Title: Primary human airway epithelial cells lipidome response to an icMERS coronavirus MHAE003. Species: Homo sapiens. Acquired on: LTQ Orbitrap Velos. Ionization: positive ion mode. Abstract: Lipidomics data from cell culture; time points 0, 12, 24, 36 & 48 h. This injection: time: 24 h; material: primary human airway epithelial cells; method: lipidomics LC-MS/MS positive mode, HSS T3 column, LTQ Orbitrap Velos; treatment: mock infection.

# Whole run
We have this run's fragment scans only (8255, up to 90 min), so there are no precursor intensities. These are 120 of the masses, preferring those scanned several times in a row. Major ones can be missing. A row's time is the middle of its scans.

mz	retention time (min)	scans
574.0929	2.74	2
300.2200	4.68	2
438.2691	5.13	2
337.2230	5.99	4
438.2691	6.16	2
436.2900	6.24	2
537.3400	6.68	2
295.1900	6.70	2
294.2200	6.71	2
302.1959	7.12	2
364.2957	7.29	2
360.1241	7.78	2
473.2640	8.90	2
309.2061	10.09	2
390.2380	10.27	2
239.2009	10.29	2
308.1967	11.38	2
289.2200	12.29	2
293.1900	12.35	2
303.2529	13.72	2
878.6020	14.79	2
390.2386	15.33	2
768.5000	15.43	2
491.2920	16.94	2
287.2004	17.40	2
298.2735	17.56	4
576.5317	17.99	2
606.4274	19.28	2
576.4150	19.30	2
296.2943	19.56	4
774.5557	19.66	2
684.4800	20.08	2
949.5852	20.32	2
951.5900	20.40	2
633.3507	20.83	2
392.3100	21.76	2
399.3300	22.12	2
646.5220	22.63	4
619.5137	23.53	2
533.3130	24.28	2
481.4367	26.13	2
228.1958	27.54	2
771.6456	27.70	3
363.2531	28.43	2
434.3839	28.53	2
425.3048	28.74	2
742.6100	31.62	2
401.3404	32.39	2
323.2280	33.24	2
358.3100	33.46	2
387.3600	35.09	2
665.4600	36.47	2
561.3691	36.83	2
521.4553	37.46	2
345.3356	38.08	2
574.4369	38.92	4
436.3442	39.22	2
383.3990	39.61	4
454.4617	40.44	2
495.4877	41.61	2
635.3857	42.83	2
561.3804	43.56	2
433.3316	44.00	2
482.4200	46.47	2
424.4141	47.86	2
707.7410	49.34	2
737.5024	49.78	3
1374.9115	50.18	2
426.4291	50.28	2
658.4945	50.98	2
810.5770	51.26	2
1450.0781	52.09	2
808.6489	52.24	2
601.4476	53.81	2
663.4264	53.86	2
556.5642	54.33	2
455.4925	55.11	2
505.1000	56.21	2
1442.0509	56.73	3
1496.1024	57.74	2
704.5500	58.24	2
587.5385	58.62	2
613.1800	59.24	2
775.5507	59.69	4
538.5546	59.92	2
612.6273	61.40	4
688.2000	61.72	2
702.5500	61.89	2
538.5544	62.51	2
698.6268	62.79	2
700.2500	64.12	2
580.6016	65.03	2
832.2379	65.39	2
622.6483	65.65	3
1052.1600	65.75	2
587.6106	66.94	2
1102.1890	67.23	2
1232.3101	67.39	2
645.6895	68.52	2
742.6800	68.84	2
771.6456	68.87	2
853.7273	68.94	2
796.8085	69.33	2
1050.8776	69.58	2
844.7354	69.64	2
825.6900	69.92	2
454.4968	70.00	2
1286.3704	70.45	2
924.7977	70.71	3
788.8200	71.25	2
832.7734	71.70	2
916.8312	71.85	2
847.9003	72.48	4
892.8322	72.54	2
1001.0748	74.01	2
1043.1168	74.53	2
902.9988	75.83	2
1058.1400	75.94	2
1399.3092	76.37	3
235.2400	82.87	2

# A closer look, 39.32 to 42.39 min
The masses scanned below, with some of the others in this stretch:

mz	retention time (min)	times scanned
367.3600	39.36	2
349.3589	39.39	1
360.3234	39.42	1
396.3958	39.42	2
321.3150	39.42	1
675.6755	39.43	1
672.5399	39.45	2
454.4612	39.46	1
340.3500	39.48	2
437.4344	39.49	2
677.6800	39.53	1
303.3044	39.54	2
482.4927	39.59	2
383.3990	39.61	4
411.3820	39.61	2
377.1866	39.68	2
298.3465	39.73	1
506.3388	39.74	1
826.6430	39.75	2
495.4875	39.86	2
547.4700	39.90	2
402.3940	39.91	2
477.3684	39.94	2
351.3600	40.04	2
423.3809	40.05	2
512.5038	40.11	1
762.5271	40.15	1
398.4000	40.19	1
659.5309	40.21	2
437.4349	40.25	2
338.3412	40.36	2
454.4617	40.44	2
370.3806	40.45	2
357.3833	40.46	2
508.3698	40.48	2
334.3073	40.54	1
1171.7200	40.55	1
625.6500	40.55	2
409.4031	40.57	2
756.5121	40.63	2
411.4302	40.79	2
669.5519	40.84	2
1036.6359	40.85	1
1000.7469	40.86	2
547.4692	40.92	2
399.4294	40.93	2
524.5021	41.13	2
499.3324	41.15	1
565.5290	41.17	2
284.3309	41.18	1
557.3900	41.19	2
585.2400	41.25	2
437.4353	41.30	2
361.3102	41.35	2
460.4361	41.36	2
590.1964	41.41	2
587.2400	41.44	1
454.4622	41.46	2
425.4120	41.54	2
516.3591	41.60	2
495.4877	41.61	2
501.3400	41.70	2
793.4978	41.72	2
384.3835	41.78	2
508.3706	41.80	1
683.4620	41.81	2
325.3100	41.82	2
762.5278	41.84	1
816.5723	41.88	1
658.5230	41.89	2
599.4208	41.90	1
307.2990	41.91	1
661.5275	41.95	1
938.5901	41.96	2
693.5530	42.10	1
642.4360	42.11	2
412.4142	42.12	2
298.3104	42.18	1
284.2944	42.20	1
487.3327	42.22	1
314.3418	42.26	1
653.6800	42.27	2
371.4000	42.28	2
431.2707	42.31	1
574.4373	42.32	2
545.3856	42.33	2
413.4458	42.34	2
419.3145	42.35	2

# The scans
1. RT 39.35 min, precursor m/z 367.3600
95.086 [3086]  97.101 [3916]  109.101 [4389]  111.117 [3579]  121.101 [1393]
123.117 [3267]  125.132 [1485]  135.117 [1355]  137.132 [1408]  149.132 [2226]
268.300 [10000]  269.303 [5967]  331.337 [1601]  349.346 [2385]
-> By mass alone: 149.132 C11H17+, 137.132 C10H17+, 135.117 C10H15+, 125.132 C9H17+, 123.117 C9H15+, 121.101 C9H13+, 111.117 C8H15+, 109.101 C8H13+, 97.101 C7H13+, 95.086 C7H11+.

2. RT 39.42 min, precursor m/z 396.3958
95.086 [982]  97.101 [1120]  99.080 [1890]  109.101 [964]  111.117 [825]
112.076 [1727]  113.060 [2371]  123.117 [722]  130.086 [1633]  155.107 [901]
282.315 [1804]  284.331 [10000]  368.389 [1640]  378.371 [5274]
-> By mass alone: 123.117 C9H15+, 111.117 C8H15+, 109.101 C8H13+, 97.101 C7H13+, 95.086 C7H11+.

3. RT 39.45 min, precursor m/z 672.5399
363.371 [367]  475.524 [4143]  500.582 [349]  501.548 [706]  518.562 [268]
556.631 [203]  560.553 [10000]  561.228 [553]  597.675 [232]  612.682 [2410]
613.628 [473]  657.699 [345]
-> Reads as inorganic or metal-containing ion.

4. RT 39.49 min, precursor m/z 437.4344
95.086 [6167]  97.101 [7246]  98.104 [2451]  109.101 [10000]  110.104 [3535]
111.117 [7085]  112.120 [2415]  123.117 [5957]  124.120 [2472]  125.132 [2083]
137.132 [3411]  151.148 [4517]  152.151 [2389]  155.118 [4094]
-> Best ion formula, uncertain: C29H57O2+.
Peak formulas, by exact mass: m/z 95.086 C7H11+; m/z 97.101 C7H13+; m/z 109.101 C8H13+; m/z 111.117 C8H15+; m/z 123.117 C9H15+; m/z 125.132 C9H17+; m/z 137.132 C10H17+; m/z 151.148 C11H19+

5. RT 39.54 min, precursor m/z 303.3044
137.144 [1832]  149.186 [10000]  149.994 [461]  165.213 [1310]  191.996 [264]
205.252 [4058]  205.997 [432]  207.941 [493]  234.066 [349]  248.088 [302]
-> Best ion formula, uncertain: C22H39+. Another ion of the same compound would help confirm this. Some main peaks are unassigned, so the spectrum may be mixed.

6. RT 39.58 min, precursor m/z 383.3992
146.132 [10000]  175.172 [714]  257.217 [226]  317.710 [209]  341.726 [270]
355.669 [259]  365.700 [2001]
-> The ion is C24H51N2O+. A better scan would help confirm this. Some main peaks are unassigned, so the spectrum may be mixed.

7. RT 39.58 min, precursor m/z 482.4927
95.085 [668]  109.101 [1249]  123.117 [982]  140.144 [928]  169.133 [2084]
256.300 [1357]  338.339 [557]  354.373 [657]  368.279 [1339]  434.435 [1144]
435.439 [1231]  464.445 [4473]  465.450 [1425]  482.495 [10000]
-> By mass alone: 140.144 C9H18N+, 123.117 C9H15+, 109.101 C8H13+, 95.085 C7H11+.

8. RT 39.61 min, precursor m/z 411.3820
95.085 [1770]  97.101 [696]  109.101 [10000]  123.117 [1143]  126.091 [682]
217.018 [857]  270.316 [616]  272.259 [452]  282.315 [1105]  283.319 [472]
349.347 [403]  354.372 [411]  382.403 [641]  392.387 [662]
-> Best ion formula, uncertain: C26H51O3+.
Peak formulas, by exact mass: m/z 95.085 C7H11+; m/z 97.101 C7H13+; m/z 109.101 C8H13+; m/z 123.117 C9H15+; m/z 349.347 C24H45O+ (C2H6O2 lost)

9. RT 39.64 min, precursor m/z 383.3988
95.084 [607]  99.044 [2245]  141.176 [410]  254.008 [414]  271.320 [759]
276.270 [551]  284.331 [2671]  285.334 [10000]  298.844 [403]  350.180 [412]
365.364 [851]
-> The ion is C24H51N2O+. A better scan would help confirm this.

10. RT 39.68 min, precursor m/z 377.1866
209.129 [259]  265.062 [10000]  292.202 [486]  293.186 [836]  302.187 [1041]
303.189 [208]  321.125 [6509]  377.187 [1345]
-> Best ion formula, uncertain: C21H30O4P+.
Ranked candidates for C21H29O4P [M+H]+: bis(4-tert-butylphenyl) methyl phosphate, COP(=O)(Oc1ccc(C(C)(C)C)cc1)Oc1ccc(C(C)(C)C)cc1 (0.12); bis(2-tert-butylphenyl) methyl phosphate, COP(=O)(Oc1ccccc1C(C)(C)C)Oc1ccccc1C(C)(C)C (0.04); something else (0.84)
Peak formulas, by exact mass: m/z 265.062 C13H14O4P+; m/z 321.125 C17H22O4P+ (C4H8 lost); m/z 377.187 precursor

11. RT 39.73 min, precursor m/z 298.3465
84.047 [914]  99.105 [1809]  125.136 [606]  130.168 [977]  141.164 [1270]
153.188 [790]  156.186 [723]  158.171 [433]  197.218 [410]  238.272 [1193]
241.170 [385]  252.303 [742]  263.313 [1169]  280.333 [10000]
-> The ion is C20H44N+.

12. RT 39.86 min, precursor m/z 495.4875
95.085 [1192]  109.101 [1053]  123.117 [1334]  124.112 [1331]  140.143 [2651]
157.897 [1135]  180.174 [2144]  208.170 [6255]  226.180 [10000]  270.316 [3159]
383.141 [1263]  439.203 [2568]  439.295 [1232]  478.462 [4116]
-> Best ion formula, uncertain: C31H63N2O2+.
Peak formulas, by exact mass: m/z 95.085 C7H11+; m/z 109.101 C8H13+; m/z 123.117 C9H15+; m/z 124.112 C8H14N+; m/z 140.143 C9H18N+; m/z 180.174 C12H22N+; m/z 208.170 C13H22NO+; m/z 226.180 C13H24NO2+; m/z 270.316 C18H40N+; m/z 478.462 C31H60NO2+ (NH3 lost)

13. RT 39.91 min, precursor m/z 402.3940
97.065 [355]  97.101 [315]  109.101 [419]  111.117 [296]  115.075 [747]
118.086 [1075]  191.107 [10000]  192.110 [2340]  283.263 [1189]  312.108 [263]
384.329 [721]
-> Best ion formula, uncertain: C24H52NO3+. A better scan would help confirm this.

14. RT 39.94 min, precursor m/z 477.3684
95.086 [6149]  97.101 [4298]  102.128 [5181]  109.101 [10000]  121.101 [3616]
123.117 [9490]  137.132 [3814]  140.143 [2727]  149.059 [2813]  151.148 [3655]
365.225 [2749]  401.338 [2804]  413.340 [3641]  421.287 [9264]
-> By mass alone: 151.148 C11H19+, 140.143 C9H18N+, 137.132 C10H17+, 123.117 C9H15+, 121.101 C9H13+, 109.101 C8H13+, 102.128 C6H16N+, 97.101 C7H13+, 95.086 C7H11+.

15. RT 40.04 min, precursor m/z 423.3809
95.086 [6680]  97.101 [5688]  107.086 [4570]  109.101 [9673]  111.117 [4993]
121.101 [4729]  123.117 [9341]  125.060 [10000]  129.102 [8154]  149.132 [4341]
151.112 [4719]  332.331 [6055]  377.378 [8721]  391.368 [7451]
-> Precursor loses CH2O2 to 377.378. By mass alone: 149.132 C11H17+, 123.117 C9H15+, 121.101 C9H13+, 111.117 C8H15+, 109.101 C8H13+, 107.086 C8H11+, 97.101 C7H13+, 95.086 C7H11+.

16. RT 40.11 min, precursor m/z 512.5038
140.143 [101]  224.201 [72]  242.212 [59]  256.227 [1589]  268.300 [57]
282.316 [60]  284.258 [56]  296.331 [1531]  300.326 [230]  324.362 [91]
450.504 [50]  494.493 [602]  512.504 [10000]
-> Ion C32H66NO3+, likely [M+H]+ of C32H65NO3; structure open. Class: Fatty Acyls.
Peak formulas, by exact mass: m/z 140.143 C9H18N+; m/z 224.201 C14H26NO+; m/z 256.227 C15H30NO2+; m/z 296.331 C20H42N+; m/z 300.326 C19H42NO+; m/z 324.362 C22H46N+; m/z 494.493 C32H64NO2+ (H2O lost); m/z 512.504 precursor

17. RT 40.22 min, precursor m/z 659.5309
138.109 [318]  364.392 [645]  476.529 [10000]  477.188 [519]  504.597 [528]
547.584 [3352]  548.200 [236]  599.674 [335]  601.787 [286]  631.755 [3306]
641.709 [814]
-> Reads as inorganic or metal-containing ion. A better scan would help confirm this.

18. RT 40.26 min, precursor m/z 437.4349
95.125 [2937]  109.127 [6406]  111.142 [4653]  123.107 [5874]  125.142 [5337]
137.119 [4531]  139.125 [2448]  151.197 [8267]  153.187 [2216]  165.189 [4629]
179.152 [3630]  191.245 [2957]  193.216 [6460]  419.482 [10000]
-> The ion is C29H57O2+. A better scan would help confirm this. Some main peaks are unassigned, so the spectrum may be mixed.

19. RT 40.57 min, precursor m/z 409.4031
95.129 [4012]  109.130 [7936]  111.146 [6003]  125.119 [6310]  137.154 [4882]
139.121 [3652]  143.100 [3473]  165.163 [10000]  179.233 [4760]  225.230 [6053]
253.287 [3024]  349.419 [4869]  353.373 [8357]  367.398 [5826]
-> The ion is C27H53O2+. A better scan would help confirm this. Some main peaks are unassigned, so the spectrum may be mixed.

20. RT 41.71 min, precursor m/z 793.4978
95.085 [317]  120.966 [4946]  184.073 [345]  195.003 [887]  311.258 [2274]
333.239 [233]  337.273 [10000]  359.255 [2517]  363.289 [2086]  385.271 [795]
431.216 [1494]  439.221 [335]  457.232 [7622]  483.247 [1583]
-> Best ion formula, uncertain: C42H75NaO10P+.
Peak formulas, by exact mass: m/z 195.003 C3H9NaO6P+; m/z 359.255 C21H36NaO3+; m/z 431.216 C19H37NaO7P+; m/z 457.232 C21H39NaO7P+

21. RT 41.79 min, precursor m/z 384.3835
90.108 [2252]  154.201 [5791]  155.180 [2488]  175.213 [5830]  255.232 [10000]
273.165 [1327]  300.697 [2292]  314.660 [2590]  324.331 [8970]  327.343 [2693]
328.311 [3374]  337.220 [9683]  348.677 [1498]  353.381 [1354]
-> The ion is C24H50NO2+. Some main peaks are unassigned, so the spectrum may be mixed.

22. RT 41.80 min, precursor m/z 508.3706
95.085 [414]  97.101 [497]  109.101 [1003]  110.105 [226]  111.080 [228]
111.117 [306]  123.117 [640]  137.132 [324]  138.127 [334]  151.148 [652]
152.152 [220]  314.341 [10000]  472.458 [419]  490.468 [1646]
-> By mass alone: 151.148 C11H19+, 123.117 C9H15+, 109.101 C8H13+.

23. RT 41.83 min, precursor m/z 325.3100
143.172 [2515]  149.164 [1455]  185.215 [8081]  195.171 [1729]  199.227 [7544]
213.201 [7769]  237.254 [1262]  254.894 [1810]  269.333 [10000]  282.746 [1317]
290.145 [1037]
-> The ion is C21H41O2+. A better scan would help confirm this. Some main peaks are unassigned, so the spectrum may be mixed.

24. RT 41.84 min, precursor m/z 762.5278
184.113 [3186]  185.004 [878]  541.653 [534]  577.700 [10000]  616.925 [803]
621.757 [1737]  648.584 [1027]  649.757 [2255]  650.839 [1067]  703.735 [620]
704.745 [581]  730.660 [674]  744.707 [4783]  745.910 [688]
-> The ion is C40H77NO10P+. A better scan would help confirm this. Some main peaks are unassigned, so the spectrum may be mixed.

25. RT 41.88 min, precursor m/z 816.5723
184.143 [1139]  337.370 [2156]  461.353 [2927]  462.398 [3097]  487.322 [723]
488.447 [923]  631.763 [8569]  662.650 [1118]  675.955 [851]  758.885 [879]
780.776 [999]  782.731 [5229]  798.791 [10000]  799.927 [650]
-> Best ion formula, uncertain: C44H83NO10P+. A better scan would help confirm this.

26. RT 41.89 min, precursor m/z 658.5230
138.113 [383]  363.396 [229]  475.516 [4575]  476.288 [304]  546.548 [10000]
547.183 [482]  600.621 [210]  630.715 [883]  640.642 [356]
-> Reads as inorganic or metal-containing ion. A better scan would help confirm this.

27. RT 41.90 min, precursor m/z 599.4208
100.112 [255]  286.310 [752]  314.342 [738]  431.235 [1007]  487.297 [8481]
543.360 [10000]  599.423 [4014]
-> Ion C37H60O4P+, likely [M+H]+ of C37H59O4P; structure open.
Peak formulas, by exact mass: m/z 431.235 C25H36O4P+; m/z 487.297 C29H44O4P+; m/z 543.360 C33H52O4P+ (C4H8 lost); m/z 599.423 precursor

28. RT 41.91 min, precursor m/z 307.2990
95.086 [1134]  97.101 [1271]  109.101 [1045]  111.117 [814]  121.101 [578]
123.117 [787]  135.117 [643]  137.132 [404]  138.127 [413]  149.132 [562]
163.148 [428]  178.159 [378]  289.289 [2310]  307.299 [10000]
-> The ion is C21H39O+.
Peak formulas, by exact mass: m/z 95.086 C7H11+; m/z 97.101 C7H13+; m/z 109.101 C8H13+; m/z 111.117 C8H15+; m/z 121.101 C9H13+; m/z 123.117 C9H15+; m/z 135.117 C10H15+; m/z 137.132 C10H17+; m/z 149.132 C11H17+; m/z 163.148 C12H19+; m/z 289.289 C21H37+ (H2O lost); m/z 307.299 precursor

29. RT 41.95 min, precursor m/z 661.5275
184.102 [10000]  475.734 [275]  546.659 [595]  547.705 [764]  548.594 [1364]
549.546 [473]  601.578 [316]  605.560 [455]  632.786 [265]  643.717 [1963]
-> Likely the lipid SM 31:1;O2 (C36H73N2O6P, [M+H]+). A better scan would help confirm this.

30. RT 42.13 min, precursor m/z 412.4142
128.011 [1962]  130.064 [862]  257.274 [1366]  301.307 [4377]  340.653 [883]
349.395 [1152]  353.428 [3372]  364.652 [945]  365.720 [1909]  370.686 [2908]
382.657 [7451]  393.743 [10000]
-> The ion is C26H54NO2+. A better scan would help confirm this. Some main peaks are unassigned, so the spectrum may be mixed.

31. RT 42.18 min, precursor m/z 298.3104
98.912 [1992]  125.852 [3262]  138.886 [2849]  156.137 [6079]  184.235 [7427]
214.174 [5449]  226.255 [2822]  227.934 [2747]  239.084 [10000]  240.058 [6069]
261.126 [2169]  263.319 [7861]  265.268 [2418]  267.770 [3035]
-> The ion is C19H40NO+. Some main peaks are unassigned, so the spectrum may be mixed.

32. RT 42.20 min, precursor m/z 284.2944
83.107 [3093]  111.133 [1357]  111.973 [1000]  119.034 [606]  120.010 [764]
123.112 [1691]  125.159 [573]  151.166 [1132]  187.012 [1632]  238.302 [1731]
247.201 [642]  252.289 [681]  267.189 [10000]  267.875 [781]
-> The ion is C18H38NO+. Some main peaks are unassigned, so the spectrum may be mixed.

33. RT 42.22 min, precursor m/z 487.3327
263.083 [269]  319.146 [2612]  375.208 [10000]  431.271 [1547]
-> Ion C30H48O3P+, likely [M+H]+ of C30H47O3P; structure open. Class: Benzene and substituted derivatives.
Ranked candidates for C30H47O3P [M+H]+: CCP(=O)(Oc1ccc(C(C)(C)C)cc1C(C)(C)C)Oc1ccc(C(C)(C)C)cc1C(C)(C)C (in silico) (0.08); bis(2,4-ditert-butyl-6-methylphenyl) hydrogen phosphite, Cc1cc(C(C)(C)C)cc(C(C)(C)C)c1OP(O)Oc1c(C)cc(C(C)(C)C)cc1C(C)(C)C (0.06); bis(2,4-ditert-butylphenyl) ethyl phosphite, CCOP(Oc1ccc(C(C)(C)C)cc1C(C)(C)C)Oc1ccc(C(C)(C)C)cc1C(C)(C)C (0.04); bis(2,6-ditert-butyl-4-methylphenyl) hydrogen phosphite, Cc1cc(C(C)(C)C)c(OP(O)Oc2c(C(C)(C)C)cc(C)cc2C(C)(C)C)c(C(C)(C)C)c1 (0.04); something else (0.78)
Peak formulas, by exact mass: m/z 319.146 C18H24O3P+; m/z 375.208 C22H32O3P+; m/z 431.271 C26H40O3P+ (C4H8 lost)

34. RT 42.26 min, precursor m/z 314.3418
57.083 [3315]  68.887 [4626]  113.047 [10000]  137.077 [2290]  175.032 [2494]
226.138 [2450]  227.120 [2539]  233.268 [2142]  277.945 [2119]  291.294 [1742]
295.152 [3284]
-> Best ion formula, uncertain: C20H44NO+. A better scan would help confirm this. Some main peaks are unassigned, so the spectrum may be mixed.

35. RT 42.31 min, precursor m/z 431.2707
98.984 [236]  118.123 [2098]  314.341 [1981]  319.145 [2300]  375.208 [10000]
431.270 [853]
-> Precursor loses C4H8 to 375.208. By mass alone: 118.123 C6H16NO+.

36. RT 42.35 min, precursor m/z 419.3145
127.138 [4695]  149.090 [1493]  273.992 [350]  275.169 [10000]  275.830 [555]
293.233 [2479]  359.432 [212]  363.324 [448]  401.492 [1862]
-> Best ion formula, uncertain: C26H43O4+. A better scan would help confirm this. Some main peaks are unassigned, so the spectrum may be mixed.

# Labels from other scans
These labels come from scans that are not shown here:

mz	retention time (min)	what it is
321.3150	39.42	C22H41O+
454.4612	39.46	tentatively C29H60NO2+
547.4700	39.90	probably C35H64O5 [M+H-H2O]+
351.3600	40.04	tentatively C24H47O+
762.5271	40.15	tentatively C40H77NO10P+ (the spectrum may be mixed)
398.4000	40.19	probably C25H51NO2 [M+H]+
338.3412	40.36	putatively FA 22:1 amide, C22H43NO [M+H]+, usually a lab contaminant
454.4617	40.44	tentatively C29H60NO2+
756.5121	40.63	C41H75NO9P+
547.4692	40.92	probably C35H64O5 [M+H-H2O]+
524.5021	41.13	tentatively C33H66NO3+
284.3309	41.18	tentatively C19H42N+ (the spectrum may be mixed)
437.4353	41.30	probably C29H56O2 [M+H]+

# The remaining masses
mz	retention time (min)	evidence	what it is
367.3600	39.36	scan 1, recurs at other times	not assigned (perhaps background, or a peak's tail)
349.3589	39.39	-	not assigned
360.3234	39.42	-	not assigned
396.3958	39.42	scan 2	not assigned
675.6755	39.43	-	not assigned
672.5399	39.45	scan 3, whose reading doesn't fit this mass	not assigned
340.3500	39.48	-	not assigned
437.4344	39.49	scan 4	tentatively C29H57O2+
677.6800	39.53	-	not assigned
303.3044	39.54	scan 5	tentatively C22H39+ (the spectrum may be mixed)
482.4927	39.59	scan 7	not assigned
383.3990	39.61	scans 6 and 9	probably C24H51N2O+ (the spectrum may be mixed)
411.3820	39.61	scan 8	tentatively C26H51O3+
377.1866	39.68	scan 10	tentatively C21H30O4P+
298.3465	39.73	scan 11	probably C20H44N+
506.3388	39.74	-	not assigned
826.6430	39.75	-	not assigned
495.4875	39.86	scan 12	tentatively C31H63N2O2+
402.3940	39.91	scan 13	tentatively C24H52NO3+
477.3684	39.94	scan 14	not assigned
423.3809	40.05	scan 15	not assigned
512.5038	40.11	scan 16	probably C32H65NO3 [M+H]+
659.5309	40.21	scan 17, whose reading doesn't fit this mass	not assigned
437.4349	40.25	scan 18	probably C29H57O2+ (the spectrum may be mixed)
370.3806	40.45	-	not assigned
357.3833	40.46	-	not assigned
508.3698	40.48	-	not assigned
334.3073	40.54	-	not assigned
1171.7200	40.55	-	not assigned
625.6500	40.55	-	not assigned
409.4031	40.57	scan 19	probably C27H53O2+ (the spectrum may be mixed)
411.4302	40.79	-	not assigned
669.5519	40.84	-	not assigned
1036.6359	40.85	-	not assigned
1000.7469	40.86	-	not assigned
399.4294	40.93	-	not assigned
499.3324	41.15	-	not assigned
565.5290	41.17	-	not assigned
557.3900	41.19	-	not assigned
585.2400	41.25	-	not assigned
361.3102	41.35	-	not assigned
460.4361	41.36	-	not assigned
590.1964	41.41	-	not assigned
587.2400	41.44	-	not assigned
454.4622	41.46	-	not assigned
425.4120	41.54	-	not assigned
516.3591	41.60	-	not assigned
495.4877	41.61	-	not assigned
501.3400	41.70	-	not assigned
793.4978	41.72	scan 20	tentatively C42H75NaO10P+
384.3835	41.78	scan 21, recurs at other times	probably C24H50NO2+ (the spectrum may be mixed) (perhaps background, or a peak's tail)
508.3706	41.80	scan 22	not assigned
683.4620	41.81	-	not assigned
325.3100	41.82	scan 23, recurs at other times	probably C21H41O2+ (the spectrum may be mixed) (perhaps background, or a peak's tail)
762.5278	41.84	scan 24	probably C40H77NO10P+ (the spectrum may be mixed)
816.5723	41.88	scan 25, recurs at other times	tentatively C44H83NO10P+ (perhaps background, or a peak's tail)
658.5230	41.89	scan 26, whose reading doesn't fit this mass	not assigned
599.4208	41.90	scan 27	probably C37H59O4P [M+H]+
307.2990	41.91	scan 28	C21H39O+
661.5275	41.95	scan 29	likely SM 31:1;O2, C36H73N2O6P [M+H]+
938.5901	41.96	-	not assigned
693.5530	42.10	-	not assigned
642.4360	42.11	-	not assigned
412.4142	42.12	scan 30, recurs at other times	probably C26H54NO2+ (the spectrum may be mixed) (perhaps background, or a peak's tail)
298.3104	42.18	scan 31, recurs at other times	probably C19H40NO+ (the spectrum may be mixed) (perhaps background, or a peak's tail)
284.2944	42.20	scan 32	probably C18H38NO+ (the spectrum may be mixed)
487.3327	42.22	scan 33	probably C30H47O3P [M+H]+
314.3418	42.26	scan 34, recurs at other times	tentatively C20H44NO+ (the spectrum may be mixed) (perhaps background, or a peak's tail)
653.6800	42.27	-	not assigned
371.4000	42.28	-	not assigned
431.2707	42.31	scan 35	not assigned
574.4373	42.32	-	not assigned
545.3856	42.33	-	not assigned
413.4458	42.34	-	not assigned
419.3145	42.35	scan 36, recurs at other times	tentatively C26H43O4+ (the spectrum may be mixed) (perhaps background, or a peak's tail)